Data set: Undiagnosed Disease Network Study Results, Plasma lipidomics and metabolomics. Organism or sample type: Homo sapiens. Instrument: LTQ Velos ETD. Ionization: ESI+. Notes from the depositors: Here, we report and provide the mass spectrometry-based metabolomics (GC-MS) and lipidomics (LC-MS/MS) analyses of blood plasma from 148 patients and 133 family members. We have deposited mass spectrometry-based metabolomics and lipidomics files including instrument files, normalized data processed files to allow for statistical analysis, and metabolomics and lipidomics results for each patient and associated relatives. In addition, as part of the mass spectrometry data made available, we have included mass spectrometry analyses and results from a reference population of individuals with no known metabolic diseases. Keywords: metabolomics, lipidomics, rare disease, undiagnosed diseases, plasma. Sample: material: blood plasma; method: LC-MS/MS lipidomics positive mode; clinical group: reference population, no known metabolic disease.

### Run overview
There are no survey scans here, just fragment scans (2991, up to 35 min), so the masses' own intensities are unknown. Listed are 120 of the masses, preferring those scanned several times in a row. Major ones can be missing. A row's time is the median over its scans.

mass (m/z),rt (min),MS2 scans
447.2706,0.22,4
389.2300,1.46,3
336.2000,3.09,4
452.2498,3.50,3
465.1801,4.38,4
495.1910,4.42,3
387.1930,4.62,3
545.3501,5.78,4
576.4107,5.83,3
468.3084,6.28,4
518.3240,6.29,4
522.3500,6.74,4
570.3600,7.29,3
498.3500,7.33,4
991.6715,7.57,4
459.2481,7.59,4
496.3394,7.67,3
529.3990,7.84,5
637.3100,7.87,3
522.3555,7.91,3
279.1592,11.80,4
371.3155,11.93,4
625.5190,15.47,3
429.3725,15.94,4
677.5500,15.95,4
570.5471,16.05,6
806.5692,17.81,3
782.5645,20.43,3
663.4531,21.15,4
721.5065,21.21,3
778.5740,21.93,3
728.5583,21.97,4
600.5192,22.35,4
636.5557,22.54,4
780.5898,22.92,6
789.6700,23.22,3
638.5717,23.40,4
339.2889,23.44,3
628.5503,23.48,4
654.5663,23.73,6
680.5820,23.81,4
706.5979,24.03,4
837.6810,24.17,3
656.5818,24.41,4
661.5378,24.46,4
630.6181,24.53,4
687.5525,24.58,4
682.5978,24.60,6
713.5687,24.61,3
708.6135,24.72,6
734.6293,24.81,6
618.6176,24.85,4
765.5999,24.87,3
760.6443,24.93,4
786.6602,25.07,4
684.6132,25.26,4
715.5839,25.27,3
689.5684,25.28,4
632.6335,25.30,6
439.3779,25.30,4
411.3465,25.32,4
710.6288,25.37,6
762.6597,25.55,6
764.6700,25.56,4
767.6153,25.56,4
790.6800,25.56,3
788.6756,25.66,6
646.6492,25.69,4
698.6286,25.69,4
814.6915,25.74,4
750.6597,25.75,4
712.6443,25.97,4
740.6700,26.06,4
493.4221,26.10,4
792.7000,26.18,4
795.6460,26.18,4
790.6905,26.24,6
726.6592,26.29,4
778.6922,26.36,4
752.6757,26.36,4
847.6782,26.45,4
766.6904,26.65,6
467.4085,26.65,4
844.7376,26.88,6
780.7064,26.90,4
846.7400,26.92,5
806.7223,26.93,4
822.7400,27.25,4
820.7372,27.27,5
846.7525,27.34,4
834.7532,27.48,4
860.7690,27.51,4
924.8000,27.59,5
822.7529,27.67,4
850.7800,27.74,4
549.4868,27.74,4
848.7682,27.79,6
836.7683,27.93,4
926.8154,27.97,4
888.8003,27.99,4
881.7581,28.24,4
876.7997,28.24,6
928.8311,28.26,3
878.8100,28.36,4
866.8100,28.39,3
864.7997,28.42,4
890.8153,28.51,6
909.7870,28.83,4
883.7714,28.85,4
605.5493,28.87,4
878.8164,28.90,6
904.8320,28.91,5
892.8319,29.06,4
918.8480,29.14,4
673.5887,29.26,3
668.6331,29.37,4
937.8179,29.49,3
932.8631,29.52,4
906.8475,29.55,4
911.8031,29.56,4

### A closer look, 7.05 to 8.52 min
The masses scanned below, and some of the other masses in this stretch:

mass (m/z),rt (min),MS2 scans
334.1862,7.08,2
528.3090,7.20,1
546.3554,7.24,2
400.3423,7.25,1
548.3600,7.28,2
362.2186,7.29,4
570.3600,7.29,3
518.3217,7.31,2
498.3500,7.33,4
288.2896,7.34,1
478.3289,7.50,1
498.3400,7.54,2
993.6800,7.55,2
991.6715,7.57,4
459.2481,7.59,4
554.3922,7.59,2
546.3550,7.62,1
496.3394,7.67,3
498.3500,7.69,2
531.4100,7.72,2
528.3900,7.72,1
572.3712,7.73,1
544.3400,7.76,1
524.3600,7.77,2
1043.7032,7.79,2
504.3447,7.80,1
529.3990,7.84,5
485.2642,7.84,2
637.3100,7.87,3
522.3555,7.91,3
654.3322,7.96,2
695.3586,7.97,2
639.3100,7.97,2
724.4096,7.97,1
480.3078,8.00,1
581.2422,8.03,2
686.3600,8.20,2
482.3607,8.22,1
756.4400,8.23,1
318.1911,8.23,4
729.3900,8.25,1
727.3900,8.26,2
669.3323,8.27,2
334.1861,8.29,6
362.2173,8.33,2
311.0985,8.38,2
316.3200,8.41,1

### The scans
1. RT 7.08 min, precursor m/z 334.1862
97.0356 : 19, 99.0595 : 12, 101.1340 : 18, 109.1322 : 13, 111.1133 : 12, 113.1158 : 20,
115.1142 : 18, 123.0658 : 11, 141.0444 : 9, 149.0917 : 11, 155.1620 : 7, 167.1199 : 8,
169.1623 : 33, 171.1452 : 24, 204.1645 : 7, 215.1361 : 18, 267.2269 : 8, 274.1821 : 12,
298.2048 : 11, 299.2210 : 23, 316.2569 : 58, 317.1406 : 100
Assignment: The ion is C15H28NO7+. This scan alone may not settle the call. Much of the strong signal is not assigned to this ion.

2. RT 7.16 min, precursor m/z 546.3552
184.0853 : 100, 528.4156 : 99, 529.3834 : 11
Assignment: Best ion formula, uncertain: C28H53NO7P+. This scan alone may not settle the call. Much of the strong signal is not assigned to this ion.

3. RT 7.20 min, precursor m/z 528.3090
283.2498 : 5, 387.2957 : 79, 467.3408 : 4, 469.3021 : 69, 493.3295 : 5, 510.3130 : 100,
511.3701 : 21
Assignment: The ion is C27H47NO7P+. This scan alone may not settle the call.

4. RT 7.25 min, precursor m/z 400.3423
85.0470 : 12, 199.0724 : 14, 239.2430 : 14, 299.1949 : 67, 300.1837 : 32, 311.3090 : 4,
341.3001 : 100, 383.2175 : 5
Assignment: Best ion formula, uncertain: C23H46NO4+. Much of the strong signal is not assigned to this ion.

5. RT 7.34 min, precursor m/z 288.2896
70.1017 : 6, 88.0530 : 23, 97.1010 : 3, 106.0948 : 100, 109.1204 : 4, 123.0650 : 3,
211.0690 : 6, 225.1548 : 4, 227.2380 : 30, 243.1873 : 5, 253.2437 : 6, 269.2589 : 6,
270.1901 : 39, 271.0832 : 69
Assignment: Best ion formula, uncertain: C17H38NO2+. Much of the strong signal is not assigned to this ion.

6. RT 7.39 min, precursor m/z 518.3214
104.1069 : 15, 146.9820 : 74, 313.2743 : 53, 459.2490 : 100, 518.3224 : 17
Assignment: Tentatively the lipid LPC 16:0 (C24H50NO7P, [M+Na]+). (p = 0.64).
Fragment ions: m/z 104.1069 C5H14NO+; m/z 146.9820 C2H5NaO4P+; m/z 313.2743 C19H37O3+; m/z 459.2490 C21H41NaO7P+ (C3H9N lost); m/z 518.3224 C24H50NNaO7P+ precursor

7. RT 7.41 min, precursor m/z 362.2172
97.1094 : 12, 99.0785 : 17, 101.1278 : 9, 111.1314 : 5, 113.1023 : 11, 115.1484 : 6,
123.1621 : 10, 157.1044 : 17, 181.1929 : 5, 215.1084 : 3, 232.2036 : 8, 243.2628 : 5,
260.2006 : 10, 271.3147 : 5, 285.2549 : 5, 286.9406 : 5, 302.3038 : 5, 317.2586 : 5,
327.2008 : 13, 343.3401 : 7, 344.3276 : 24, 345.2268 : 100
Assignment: The ion is C17H32NO7+. This scan alone may not settle the call. Much of the strong signal is not assigned to this ion.

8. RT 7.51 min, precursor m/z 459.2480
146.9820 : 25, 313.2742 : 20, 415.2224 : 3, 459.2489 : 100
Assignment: Tentatively C=COP(=O)(O)OCC(O)COC(=O)CCCCCCCCCCCCCCC or a related isomer (C21H41O7P, [M+Na]+). (p = 0.51). Likely class: Glycerophospholipids.
Fragment ions: m/z 146.9820 C2H5NaO4P+; m/z 313.2742 C19H37O3+; m/z 415.2224 C19H37NaO6P+ (C2H4O lost); m/z 459.2489 C21H41NaO7P+ precursor
Ranked candidates for C21H41O7P [M+Na]+: 0.25 C=COP(=O)(O)OCC(O)COC(=O)CCCCCCCCCCCCCCC; 0.10 CCCCCCCCCCCCCCCC(=O)OCC(O)COP1(=O)OCCO1 (in silico); 0.65 something else

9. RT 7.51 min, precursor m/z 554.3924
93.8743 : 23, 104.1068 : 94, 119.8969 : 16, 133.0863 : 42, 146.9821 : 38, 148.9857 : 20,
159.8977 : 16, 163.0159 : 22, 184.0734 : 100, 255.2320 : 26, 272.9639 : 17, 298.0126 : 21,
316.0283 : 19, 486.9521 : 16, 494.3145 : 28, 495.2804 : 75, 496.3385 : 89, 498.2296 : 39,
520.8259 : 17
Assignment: Best ion formula, uncertain: C26H57N3O7P+. This scan alone may not settle the call. (p = 0.71).
Fragment ions: m/z 104.1068 C5H14NO+; m/z 163.0159 C5H8O4P+; m/z 184.0734 C5H15NO4P+; m/z 255.2320 C16H31O2+; m/z 496.3385 C24H51NO7P+ (C2H6N2 lost)

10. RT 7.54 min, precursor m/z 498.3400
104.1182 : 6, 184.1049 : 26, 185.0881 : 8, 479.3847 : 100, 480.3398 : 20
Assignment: Best ion formula, uncertain: C27H48NO7+. This scan alone may not settle the call. Much of the strong signal is not assigned to this ion.

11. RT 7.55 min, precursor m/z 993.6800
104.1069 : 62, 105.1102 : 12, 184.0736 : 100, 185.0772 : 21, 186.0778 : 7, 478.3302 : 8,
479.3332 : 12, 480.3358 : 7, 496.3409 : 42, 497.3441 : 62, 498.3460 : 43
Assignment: Best ion formula, uncertain: C48H101N2O14P2+. The selected precursor is its M+2 isotope peak. (p = 0.78)

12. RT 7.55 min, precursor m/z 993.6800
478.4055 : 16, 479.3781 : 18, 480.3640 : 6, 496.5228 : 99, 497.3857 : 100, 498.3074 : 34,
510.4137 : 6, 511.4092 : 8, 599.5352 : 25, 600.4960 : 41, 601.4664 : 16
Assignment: Best ion formula, uncertain: C48H101N2O14P2+. The selected precursor is its M+2 isotope peak. (p = 0.65)

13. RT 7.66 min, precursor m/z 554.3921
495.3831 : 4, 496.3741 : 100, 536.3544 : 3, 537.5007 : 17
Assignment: Best ion formula, uncertain: C26H57N3O7P+. This scan alone may not settle the call.

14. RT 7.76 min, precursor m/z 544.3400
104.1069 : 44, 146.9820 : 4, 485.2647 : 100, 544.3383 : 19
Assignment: Probably LPC 20:4, C28H50NO7P, as [M+H]+. (p = 0.87).
Fragment ions: m/z 104.1069 C5H14NO+; m/z 485.2647 C25H42O7P+ (C3H9N lost); m/z 544.3383 C28H51NO7P+ precursor

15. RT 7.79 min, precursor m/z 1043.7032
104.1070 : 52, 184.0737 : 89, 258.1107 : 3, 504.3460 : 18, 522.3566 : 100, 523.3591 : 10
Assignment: The ion is C52H105N2O14P2+. (p = 0.99). Likely class: Glycerophospholipids.
Fragment ions: m/z 104.1070 C5H14NO+; m/z 184.0737 C5H15NO4P+

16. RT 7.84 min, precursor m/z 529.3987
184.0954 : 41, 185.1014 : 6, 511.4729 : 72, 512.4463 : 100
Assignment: Best ion formula, uncertain: C32H53N2O4+. This scan alone may not settle the call. Much of the strong signal is not assigned to this ion.

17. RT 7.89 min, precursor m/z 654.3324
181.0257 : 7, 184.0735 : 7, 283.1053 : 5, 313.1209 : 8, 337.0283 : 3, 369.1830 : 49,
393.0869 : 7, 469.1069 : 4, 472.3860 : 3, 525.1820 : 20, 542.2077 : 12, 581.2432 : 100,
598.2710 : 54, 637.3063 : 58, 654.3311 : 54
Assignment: Best ion formula, uncertain: C33H54NO8P2+. This scan alone may not settle the call. (p = 0.73).
Fragment ions: m/z 181.0257 C5H10O5P+; m/z 184.0735 C5H15NO4P+; m/z 313.1209 C15H22O5P+; m/z 369.1830 C19H30O5P+; m/z 393.0869 C15H23O8P2+; m/z 525.1820 C25H35O8P2+; m/z 542.2077 C25H38NO8P2+; m/z 581.2432 C29H43O8P2+ (C4H11N lost); m/z 598.2710 C29H46NO8P2+ (C4H8 lost); m/z 637.3063 C33H51O8P2+ (NH3 lost); m/z 654.3311 C33H54NO8P2+ precursor

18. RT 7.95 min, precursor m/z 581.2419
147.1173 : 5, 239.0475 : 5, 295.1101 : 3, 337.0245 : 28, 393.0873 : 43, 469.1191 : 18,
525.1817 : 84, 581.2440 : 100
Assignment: Losses from the precursor: C4H8 to 525.1817. By mass alone: 147.1173 C11H15+.

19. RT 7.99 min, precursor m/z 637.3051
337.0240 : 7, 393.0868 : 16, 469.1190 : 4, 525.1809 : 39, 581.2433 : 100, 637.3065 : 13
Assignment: Best ion formula, uncertain: C33H51O8P2+. This ion alone may not settle the call. (p = 0.69).
Fragment ions: m/z 337.0240 C11H15O8P2+; m/z 393.0868 C15H23O8P2+; m/z 469.1190 C21H27O8P2+; m/z 525.1809 C25H35O8P2+; m/z 581.2433 C29H43O8P2+ (C4H8 lost); m/z 637.3065 C33H51O8P2+ precursor

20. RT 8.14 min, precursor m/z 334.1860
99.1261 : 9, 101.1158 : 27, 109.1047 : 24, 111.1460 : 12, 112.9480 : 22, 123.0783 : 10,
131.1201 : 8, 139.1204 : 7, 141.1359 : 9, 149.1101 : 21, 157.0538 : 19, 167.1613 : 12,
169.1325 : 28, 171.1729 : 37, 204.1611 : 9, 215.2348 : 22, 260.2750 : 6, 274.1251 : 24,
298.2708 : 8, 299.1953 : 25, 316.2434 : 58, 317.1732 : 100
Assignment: Best ion formula, uncertain: C15H28NO7+. This scan alone may not settle the call. Much of the strong signal is not assigned to this ion.

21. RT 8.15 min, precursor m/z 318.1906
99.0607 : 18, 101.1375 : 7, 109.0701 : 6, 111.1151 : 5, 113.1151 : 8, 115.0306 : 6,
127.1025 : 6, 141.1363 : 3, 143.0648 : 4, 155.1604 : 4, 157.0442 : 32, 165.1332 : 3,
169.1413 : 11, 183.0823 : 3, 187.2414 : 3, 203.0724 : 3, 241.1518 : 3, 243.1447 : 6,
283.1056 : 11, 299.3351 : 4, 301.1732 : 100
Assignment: The ion is C15H28NO6+. This scan alone may not settle the call. Much of the strong signal is not assigned to this ion.

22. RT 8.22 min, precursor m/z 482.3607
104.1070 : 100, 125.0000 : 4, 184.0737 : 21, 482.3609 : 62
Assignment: Probably LPC O-16:0, C24H52NO6P, as [M+H]+. (p = 0.84).
Fragment ions: m/z 104.1070 C5H14NO+; m/z 184.0737 C5H15NO4P+; m/z 482.3609 C24H53NO6P+ precursor

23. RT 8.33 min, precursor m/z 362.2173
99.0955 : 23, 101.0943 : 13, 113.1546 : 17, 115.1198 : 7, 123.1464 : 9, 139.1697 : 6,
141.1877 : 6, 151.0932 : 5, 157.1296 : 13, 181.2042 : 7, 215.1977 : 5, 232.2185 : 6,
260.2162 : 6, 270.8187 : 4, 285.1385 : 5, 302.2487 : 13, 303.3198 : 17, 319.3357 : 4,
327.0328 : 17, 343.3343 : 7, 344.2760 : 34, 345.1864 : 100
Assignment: The ion is C17H32NO7+. This scan alone may not settle the call. Much of the strong signal is not assigned to this ion.

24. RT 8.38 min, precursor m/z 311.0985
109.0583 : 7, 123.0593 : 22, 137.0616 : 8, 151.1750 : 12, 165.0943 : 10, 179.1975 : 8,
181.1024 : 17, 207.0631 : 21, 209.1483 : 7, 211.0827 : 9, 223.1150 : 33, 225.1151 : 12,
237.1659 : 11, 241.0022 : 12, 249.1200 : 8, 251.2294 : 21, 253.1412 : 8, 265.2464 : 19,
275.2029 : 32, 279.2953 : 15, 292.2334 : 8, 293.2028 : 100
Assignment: Reads as siloxane background ion. This scan alone may not settle the call. (p = 0.93)

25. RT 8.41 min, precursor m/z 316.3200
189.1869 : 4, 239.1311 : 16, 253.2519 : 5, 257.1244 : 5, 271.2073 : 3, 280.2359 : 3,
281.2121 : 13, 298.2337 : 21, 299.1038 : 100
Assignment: Best ion formula, uncertain: C19H42NO2+. This scan alone may not settle the call. Much of the strong signal is not assigned to this ion.

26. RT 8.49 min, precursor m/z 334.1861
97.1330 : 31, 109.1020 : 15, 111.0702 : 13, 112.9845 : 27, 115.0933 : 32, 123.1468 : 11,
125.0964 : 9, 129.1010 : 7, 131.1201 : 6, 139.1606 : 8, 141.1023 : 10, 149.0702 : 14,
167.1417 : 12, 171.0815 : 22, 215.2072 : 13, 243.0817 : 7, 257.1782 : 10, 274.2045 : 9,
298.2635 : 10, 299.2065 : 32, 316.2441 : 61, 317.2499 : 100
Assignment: By mass alone: 141.1023 C7H13N2O+, 125.0964 C8H13O+.

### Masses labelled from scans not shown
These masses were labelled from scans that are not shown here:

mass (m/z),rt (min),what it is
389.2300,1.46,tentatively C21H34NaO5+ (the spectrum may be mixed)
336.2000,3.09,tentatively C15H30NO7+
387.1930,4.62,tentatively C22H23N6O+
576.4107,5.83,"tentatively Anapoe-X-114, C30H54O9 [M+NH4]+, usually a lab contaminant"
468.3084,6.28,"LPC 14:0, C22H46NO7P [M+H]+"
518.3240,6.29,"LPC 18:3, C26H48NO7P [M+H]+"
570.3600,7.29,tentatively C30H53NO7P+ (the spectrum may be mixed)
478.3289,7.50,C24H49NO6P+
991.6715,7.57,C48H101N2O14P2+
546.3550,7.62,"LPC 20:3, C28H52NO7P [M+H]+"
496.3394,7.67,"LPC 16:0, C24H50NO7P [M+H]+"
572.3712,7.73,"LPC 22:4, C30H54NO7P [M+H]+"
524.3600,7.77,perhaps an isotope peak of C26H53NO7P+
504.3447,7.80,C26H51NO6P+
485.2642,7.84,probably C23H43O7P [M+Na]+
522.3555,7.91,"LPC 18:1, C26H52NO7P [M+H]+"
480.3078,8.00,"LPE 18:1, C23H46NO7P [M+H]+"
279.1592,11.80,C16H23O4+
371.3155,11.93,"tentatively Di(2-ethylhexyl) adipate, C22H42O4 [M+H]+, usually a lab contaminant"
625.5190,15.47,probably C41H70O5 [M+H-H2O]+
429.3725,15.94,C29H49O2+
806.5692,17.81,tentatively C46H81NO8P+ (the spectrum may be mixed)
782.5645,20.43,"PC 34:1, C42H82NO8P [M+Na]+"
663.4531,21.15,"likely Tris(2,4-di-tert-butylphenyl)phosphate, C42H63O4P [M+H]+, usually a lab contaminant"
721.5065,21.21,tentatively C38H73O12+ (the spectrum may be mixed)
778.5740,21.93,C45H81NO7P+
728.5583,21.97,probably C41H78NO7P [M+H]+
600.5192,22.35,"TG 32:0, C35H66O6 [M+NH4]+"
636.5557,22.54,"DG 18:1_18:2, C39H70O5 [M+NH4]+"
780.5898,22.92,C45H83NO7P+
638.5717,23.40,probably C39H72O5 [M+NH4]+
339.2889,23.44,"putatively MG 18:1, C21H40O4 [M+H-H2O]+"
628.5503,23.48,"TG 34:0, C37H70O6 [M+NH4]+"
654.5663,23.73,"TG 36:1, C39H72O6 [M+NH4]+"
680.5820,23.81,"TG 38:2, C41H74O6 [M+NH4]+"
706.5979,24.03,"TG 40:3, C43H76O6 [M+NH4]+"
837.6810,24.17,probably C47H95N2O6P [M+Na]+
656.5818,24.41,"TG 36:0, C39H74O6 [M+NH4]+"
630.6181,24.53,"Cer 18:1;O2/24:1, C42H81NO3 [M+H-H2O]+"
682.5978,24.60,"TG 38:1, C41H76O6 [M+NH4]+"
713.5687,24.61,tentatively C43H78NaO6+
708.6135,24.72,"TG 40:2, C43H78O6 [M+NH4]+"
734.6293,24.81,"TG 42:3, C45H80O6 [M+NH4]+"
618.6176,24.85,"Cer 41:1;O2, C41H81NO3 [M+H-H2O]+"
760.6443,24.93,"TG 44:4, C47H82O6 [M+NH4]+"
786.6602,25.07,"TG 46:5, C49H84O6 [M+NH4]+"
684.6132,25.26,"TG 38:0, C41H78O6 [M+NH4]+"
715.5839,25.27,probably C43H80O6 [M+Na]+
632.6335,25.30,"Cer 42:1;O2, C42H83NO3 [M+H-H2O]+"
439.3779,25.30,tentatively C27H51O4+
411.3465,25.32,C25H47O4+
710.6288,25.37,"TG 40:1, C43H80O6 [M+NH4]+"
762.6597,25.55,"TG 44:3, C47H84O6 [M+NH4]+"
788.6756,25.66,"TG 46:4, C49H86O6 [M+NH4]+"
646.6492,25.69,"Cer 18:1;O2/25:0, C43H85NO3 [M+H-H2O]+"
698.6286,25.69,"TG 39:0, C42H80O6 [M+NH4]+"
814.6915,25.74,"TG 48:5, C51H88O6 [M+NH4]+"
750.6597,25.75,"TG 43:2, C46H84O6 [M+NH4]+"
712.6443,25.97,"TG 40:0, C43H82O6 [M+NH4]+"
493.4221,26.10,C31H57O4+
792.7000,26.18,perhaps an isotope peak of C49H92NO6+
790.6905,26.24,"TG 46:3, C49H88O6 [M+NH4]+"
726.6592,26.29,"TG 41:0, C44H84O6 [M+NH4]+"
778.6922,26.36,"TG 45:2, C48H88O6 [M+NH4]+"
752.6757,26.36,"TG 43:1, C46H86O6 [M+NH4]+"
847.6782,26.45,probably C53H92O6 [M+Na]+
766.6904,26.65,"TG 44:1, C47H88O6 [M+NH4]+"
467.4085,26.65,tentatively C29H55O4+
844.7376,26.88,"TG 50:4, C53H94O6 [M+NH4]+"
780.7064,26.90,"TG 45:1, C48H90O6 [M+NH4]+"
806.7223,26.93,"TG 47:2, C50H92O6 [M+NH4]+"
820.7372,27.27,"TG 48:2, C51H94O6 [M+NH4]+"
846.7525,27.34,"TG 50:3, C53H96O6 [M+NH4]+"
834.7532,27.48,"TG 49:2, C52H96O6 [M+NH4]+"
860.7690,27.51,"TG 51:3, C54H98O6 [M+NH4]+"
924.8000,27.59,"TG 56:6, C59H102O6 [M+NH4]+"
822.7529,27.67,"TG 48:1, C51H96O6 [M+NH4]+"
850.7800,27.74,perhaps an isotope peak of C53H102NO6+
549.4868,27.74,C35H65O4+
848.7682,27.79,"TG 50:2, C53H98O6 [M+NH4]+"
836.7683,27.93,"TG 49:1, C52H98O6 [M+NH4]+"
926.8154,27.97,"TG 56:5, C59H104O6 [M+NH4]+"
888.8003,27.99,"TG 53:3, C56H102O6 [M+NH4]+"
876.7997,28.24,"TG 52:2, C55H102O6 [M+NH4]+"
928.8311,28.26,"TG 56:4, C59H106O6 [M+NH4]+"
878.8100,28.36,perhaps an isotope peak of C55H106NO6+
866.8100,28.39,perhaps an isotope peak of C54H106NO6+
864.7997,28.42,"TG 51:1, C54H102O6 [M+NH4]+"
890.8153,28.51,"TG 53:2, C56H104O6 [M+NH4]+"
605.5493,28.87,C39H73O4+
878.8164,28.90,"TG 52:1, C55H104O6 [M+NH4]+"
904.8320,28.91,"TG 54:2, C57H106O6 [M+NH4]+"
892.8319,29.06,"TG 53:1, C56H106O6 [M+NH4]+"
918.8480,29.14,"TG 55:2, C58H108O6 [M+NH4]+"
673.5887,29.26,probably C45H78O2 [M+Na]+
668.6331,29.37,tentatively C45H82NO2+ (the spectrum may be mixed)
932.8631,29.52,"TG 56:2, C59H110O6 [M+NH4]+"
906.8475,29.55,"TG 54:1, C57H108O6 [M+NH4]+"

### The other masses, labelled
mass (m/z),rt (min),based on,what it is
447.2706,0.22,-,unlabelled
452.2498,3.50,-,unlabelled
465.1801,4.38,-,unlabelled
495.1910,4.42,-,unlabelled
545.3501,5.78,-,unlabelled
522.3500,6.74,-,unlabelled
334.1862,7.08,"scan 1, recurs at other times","probably C15H28NO7+ (the spectrum may be mixed) (perhaps background, or a peak's tail)"
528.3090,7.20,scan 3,probably C27H47NO7P+
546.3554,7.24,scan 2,tentatively C28H53NO7P+ (the spectrum may be mixed)
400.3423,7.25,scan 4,tentatively C23H46NO4+ (the spectrum may be mixed)
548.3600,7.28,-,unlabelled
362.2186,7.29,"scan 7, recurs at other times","probably C17H32NO7+ (the spectrum may be mixed) (perhaps background, or a peak's tail)"
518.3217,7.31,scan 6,"tentatively LPC 16:0, C24H50NO7P [M+Na]+"
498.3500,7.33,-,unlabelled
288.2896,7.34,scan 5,tentatively C17H38NO2+ (the spectrum may be mixed)
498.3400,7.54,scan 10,tentatively C27H48NO7+ (the spectrum may be mixed)
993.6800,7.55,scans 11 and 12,perhaps an isotope peak of C48H101N2O14P2+
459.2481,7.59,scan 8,"tentatively C=COP(=O)(O)OCC(O)COC(=O)CCCCCCCCCCCCCCC or an isomer, C21H41O7P [M+Na]+"
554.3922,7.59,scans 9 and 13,tentatively C26H57N3O7P+
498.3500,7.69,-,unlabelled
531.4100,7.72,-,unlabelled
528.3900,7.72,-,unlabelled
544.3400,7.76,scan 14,"likely LPC 20:4, C28H50NO7P [M+H]+"
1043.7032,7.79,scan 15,C52H105N2O14P2+
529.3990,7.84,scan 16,tentatively C32H53N2O4+ (the spectrum may be mixed)
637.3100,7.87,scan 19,tentatively C33H51O8P2+
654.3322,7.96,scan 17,tentatively C33H54NO8P2+
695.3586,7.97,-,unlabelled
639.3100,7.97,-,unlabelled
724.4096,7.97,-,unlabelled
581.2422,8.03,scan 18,unlabelled
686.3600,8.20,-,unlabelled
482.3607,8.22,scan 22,"likely LPC O-16:0, C24H52NO6P [M+H]+"
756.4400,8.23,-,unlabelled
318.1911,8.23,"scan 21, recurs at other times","probably C15H28NO6+ (the spectrum may be mixed) (perhaps background, or a peak's tail)"
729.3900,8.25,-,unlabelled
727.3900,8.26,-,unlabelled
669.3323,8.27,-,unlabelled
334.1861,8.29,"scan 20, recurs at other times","tentatively C15H28NO7+ (the spectrum may be mixed) (perhaps background, or a peak's tail)"
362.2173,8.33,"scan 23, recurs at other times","probably C17H32NO7+ (the spectrum may be mixed) (perhaps background, or a peak's tail)"
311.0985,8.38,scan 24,probably a siloxane background ion
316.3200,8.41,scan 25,tentatively C19H42NO2+ (the spectrum may be mixed)
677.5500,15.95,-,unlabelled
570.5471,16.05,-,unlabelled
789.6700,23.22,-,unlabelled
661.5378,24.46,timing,probably [M+Na]+ of the molecule that gives 656.5818 (TG 36:0)
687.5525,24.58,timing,probably [M+Na]+ of the molecule that gives 682.5978 (TG 38:1)
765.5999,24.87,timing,probably [M+Na]+ of the molecule that gives 760.6443 (TG 44:4)
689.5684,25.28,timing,probably [M+Na]+ of the molecule that gives 684.6132 (TG 38:0)
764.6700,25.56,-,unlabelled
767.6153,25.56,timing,probably [M+Na]+ of the molecule that gives 762.6597 (TG 44:3)
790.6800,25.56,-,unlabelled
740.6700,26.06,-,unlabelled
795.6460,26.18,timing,probably [M+Na]+ of the molecule that gives 790.6905 (TG 46:3)
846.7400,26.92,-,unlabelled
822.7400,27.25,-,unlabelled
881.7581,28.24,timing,probably [M+Na]+ of the molecule that gives 876.7997 (TG 52:2)
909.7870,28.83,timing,probably [M+Na]+ of the molecule that gives 904.8320 (TG 54:2)
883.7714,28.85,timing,probably [M+Na]+ of the molecule that gives 878.8164 (TG 52:1)
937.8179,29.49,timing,probably [M+Na]+ of the molecule that gives 932.8631 (TG 56:2)
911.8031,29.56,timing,probably [M+Na]+ of the molecule that gives 906.8475 (TG 54:1)

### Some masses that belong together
- At 24.41 min, 2 masses probably come from one molecule, TG 36:0 (C39H74O6): 656.5818 [M+NH4]+ and 661.5378 [M+Na]+.
- At 24.60 min, 2 masses probably come from one molecule, TG 38:1 (C41H76O6): 682.5978 [M+NH4]+ and 687.5525 [M+Na]+.
- At 24.93 min, 2 masses probably come from one molecule, TG 44:4 (C47H82O6): 760.6443 [M+NH4]+ and 765.5999 [M+Na]+.
- At 25.26 min, 2 masses probably come from one molecule, TG 38:0 (C41H78O6): 684.6132 [M+NH4]+ and 689.5684 [M+Na]+.
- At 25.55 min, 2 masses probably come from one molecule, TG 44:3 (C47H84O6): 762.6597 [M+NH4]+ and 767.6153 [M+Na]+.
- At 26.24 min, 2 masses probably come from one molecule, TG 46:3 (C49H88O6): 790.6905 [M+NH4]+ and 795.6460 [M+Na]+.
- At 28.24 min, 2 masses probably come from one molecule, TG 52:2 (C55H102O6): 876.7997 [M+NH4]+ and 881.7581 [M+Na]+.
- At 28.90 min, 2 masses probably come from one molecule, TG 52:1 (C55H104O6): 878.8164 [M+NH4]+ and 883.7714 [M+Na]+.
- At 28.91 min, 2 masses probably come from one molecule, TG 54:2 (C57H106O6): 904.8320 [M+NH4]+ and 909.7870 [M+Na]+.
- At 29.52 min, 2 masses probably come from one molecule, TG 56:2 (C59H110O6): 932.8631 [M+NH4]+ and 937.8179 [M+Na]+.
- At 29.55 min, 2 masses probably come from one molecule, TG 54:1 (C57H108O6): 906.8475 [M+NH4]+ and 911.8031 [M+Na]+.